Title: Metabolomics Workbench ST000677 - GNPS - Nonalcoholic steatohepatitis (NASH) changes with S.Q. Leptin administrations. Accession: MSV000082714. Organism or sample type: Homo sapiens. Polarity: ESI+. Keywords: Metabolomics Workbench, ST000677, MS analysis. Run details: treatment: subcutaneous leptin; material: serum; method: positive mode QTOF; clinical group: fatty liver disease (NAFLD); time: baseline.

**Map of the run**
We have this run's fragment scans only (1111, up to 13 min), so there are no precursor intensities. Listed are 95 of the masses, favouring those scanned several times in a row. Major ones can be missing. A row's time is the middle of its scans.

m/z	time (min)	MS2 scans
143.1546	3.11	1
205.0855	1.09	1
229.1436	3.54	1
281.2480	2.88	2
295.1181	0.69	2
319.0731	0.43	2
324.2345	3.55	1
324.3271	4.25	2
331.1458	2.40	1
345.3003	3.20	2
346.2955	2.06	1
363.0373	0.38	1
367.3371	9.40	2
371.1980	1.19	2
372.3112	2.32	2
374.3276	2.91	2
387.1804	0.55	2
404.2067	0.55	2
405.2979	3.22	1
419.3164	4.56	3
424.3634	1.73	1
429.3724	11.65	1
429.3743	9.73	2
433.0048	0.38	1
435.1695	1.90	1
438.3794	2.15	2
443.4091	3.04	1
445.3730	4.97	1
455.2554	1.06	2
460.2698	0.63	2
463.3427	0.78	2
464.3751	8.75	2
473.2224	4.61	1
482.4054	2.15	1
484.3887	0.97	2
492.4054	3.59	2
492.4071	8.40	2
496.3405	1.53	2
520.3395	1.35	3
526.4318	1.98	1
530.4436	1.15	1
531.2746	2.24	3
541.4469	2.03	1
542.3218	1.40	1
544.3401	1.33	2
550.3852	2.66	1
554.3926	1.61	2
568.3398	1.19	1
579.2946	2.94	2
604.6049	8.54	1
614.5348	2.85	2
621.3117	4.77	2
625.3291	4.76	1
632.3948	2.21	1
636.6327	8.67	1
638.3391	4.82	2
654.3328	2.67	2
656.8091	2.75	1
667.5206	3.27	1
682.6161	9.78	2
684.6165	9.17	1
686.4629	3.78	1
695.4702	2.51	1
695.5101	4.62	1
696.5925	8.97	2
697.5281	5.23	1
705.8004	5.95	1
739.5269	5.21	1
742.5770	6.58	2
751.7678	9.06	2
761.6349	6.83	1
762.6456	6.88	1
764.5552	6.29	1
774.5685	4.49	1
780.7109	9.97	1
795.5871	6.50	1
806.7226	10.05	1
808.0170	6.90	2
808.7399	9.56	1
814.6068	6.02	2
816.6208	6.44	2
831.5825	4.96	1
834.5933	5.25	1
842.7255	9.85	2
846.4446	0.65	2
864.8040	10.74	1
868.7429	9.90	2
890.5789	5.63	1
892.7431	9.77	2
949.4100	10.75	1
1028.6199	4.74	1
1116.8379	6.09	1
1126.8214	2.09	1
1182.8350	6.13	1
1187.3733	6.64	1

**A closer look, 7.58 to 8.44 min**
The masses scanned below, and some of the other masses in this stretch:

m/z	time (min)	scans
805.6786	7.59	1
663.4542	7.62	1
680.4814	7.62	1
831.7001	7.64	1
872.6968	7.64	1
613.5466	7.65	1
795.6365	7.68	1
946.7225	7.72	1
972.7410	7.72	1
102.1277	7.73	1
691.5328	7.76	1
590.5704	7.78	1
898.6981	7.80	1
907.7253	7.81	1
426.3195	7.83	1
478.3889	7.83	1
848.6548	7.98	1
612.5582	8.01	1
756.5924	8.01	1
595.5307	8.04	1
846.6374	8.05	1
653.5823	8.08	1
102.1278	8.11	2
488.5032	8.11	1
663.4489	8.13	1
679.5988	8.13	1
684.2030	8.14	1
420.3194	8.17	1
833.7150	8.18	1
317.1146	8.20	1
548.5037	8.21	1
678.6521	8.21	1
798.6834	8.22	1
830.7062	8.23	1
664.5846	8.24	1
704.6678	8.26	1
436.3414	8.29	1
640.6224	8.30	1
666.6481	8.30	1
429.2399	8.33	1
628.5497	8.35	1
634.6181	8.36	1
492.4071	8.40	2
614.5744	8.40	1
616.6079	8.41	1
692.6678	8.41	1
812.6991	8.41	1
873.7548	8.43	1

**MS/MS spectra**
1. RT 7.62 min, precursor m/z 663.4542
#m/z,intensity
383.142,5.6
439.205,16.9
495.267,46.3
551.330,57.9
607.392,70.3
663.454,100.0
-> C42H63O4P, seen as [M+H]+. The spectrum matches Tris(2,4-di-tert-butylphenyl)phosphate, CC(C)(C)c1ccc(OP(=O)(Oc2ccc(C(C)(C)C)cc2C(C)(C)C)Oc2ccc(C(C)(C)C)cc2C(C)(C)C)c(C(C)(C)C)c1 (MSI level 2). Belongs to Organic phosphoric acids and derivatives.
Annotated peaks: 383.142 C22H24O4P+ | 439.205 C26H32O4P+ | 495.267 C30H40O4P+ | 551.330 C34H48O4P+ | 607.392 C38H56O4P+ | 663.454 C42H64O4P+ (precursor)

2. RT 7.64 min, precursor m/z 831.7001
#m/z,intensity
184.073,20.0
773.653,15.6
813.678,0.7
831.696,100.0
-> Likely the lipid SM 42:1;O3 (C47H95N2O7P, [M+H]+). This scan alone may not settle the call.
Annotated peaks: 184.073 C5H15NO4P+ | 773.653 C44H90N2O6P+ | 831.696 C47H96N2O7P+ (precursor)

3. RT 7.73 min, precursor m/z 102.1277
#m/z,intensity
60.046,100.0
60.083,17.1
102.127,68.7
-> Ion formula probably C6H16N+.

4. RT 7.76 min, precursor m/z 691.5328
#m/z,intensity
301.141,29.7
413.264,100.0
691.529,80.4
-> Ion formula probably C43H72NaO5+.
Annotated peaks: 413.264 C24H38NaO4+ | 691.529 C43H72NaO5+ (precursor)

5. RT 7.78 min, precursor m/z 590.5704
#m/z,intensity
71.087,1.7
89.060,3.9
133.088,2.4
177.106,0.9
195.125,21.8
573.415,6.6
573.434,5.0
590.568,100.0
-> Small ions: 89.060 C4H9O2+, 71.087 C5H11+.

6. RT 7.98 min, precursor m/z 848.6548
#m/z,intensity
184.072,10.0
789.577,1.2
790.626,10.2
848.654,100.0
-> C50H91NO7P+; most likely C50H90NO7P as [M+H]+. No structure assigned.
Annotated peaks: 184.072 C5H15NO4P+ | 789.577 C47H82O7P+ | 848.654 C50H91NO7P+ (precursor)

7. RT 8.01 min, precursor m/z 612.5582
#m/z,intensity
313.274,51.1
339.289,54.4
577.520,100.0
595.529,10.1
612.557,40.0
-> Fragments are those of a diacylglycerol. Mass fits DG 16:0_18:1, C37H70O5, as [M+NH4]+. Chain lengths come from the fragments; sn-positions and double-bond positions are open.
Annotated peaks: 313.274 C19H37O3+ | 339.289 C21H39O3+ | 577.520 C37H69O4+ | 595.529 C37H71O5+ | 612.557 C37H74NO5+ (precursor)

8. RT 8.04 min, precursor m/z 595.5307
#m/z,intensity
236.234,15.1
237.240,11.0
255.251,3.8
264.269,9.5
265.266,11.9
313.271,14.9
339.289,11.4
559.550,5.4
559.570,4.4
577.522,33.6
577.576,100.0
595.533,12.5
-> Appears at about the same time as scan 7, and together they fit one molecule, C37H70O5, as [M+NH4]+ there and [M+H]+ here. The ion is then C37H71O5+.

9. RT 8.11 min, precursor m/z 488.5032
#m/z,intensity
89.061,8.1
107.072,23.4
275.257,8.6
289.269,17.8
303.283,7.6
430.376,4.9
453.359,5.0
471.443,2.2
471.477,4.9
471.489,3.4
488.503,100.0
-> Neutral losses: NH3 to 471.477. Small ions: 89.061 C4H9O2+.

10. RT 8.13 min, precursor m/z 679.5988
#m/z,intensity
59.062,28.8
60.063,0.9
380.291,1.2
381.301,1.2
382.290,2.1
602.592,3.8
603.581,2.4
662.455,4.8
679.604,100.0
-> The ion is C41H79N2O5+. Another ion of the same compound would help confirm this.

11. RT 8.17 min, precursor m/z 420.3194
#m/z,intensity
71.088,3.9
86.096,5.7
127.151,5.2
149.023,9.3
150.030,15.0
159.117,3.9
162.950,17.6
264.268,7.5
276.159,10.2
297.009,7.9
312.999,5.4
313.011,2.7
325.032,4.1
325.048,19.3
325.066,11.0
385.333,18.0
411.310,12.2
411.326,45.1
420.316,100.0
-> Small ions: 159.117 C12H15+, 86.096 C5H12N+.

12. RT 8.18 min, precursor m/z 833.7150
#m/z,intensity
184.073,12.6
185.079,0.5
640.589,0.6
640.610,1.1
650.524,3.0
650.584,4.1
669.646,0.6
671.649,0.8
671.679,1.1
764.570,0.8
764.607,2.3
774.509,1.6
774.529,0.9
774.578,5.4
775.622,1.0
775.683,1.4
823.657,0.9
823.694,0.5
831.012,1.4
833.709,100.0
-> C47H98N2O7P+; most likely C47H97N2O7P as [M+H]+. No structure assigned.
Annotated peaks: 184.073 C5H15NO4P+ | 650.584 C37H81NO5P+ | 833.709 C47H98N2O7P+ (precursor)

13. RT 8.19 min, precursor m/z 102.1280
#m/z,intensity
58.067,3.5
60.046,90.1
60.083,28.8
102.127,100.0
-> Ion formula probably C6H16N+. Much of the strong signal is not assigned to this ion.

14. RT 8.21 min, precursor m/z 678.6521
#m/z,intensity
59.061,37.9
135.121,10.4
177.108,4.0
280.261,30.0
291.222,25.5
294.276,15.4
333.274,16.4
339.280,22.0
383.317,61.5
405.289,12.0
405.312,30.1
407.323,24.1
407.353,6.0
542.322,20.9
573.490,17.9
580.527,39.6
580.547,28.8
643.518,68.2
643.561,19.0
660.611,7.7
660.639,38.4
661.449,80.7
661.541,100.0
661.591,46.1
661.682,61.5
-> Neutral losses: H2O to 660.639. Small ions: 59.061 C2H7N2+.

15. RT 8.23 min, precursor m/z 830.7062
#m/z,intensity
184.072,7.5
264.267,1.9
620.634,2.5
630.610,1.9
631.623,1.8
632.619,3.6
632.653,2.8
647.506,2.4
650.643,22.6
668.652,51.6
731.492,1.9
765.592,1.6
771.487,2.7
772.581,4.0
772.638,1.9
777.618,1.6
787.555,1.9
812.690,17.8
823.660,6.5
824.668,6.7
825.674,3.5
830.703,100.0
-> C48H96NO9+; most likely C48H95NO9 as [M+H]+. No structure assigned. Likely class: Sphingolipids.
Annotated peaks: 620.634 C41H82NO2+ | 647.506 C36H71O9+ | 650.643 C42H84NO3+ | 668.652 C42H86NO4+ | 830.703 C48H96NO9+ (precursor)

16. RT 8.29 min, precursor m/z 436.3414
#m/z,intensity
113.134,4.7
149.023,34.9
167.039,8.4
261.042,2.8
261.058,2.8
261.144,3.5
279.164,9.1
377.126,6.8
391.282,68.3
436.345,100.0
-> C26H46NO4+; most likely C26H42O4 as [M+NH4]+. No structure assigned. Likely class: Benzene and substituted derivatives. This scan alone may not settle the call.
Annotated peaks: 113.134 C8H17+ | 149.023 C8H5O3+ | 391.282 C24H39O4+ | 436.345 C26H46NO4+ (precursor)

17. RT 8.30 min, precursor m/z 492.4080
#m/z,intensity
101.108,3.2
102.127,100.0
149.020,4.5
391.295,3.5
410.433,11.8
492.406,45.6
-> Ion formula probably C30H54NO4+. This scan alone may not settle the call.
Annotated peaks: 102.127 C6H16N+ | 492.406 C30H54NO4+ (precursor)

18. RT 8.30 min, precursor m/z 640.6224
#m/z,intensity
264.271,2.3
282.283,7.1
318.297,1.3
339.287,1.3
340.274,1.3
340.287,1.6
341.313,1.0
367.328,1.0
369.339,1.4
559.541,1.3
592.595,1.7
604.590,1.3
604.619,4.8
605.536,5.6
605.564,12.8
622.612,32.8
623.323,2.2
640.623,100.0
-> C40H82NO4+; most likely C40H81NO4 as [M+H]+. No structure assigned.
Annotated peaks: 339.287 C21H39O3+ | 340.287 C20H38NO3+ | 369.339 C23H45O3+ | 622.612 C40H80NO3+ | 640.623 C40H82NO4+ (precursor)

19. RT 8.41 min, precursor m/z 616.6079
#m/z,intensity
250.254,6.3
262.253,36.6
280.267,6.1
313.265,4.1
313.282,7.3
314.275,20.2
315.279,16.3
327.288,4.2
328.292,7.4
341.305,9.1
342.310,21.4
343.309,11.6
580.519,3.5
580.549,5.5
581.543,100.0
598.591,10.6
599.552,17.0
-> The ion is C41H78NO2+. This scan alone may not settle the call.

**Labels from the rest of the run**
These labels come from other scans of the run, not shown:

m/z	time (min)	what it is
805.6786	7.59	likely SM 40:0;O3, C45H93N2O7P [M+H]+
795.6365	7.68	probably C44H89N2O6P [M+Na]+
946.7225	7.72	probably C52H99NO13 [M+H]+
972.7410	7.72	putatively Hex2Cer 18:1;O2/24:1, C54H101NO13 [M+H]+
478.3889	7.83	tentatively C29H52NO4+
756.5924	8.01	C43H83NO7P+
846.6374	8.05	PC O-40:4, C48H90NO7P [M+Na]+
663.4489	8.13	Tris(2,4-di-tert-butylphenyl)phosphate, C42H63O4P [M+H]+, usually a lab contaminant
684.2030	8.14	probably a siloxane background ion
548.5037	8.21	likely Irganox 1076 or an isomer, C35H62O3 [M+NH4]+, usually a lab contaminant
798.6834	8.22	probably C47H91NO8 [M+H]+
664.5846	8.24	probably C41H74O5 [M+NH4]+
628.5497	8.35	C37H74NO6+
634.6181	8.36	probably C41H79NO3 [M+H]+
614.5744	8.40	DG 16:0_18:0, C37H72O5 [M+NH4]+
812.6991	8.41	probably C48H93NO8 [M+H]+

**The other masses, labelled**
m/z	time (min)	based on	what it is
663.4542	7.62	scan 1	putatively Tris(2,4-di-tert-butylphenyl)phosphate, C42H63O4P [M+H]+, usually a lab contaminant
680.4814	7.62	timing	probably [M+NH4]+ of the molecule that gives 663.4542 (putatively Tris(2,4-di-tert-butylphenyl)phosphate), usually a lab contaminant
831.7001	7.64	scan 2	likely SM 42:1;O3, C47H95N2O7P [M+H]+
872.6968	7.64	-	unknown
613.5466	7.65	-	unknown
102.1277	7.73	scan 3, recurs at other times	tentatively C6H16N+ (perhaps background, or a peak's tail)
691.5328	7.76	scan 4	tentatively C43H72NaO5+
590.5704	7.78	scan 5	unknown
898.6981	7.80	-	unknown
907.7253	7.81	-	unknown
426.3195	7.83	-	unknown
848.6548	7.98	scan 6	probably C50H90NO7P [M+H]+
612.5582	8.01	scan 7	DG 16:0_18:1, C37H70O5 [M+NH4]+
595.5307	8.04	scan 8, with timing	probably [M+H]+ of the molecule that gives 612.5582 (DG 16:0_18:1)
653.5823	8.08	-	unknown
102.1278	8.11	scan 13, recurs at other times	tentatively C6H16N+ (the spectrum may be mixed) (perhaps background, or a peak's tail)
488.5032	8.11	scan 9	unknown
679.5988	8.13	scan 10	probably C41H79N2O5+
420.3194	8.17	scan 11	unknown
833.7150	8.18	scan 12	probably C47H97N2O7P [M+H]+
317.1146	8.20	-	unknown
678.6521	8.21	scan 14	unknown
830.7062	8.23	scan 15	probably C48H95NO9 [M+H]+
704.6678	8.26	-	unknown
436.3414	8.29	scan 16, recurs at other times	probably C26H42O4 [M+NH4]+ (perhaps background, or a peak's tail)
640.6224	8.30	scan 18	probably C40H81NO4 [M+H]+
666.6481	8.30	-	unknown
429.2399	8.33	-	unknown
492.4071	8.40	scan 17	tentatively C30H54NO4+
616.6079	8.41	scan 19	probably C41H78NO2+
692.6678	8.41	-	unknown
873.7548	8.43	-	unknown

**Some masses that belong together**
- At 7.62 min, 2 masses probably come from one molecule, putatively Tris(2,4-di-tert-butylphenyl)phosphate (C42H63O4P), usually a lab contaminant: 663.4542 [M+H]+ and 680.4814 [M+NH4]+.
- At 8.01 min, 2 masses probably come from one molecule, DG 16:0_18:1 (C37H70O5): 612.5582 [M+NH4]+ and 595.5307 [M+H]+.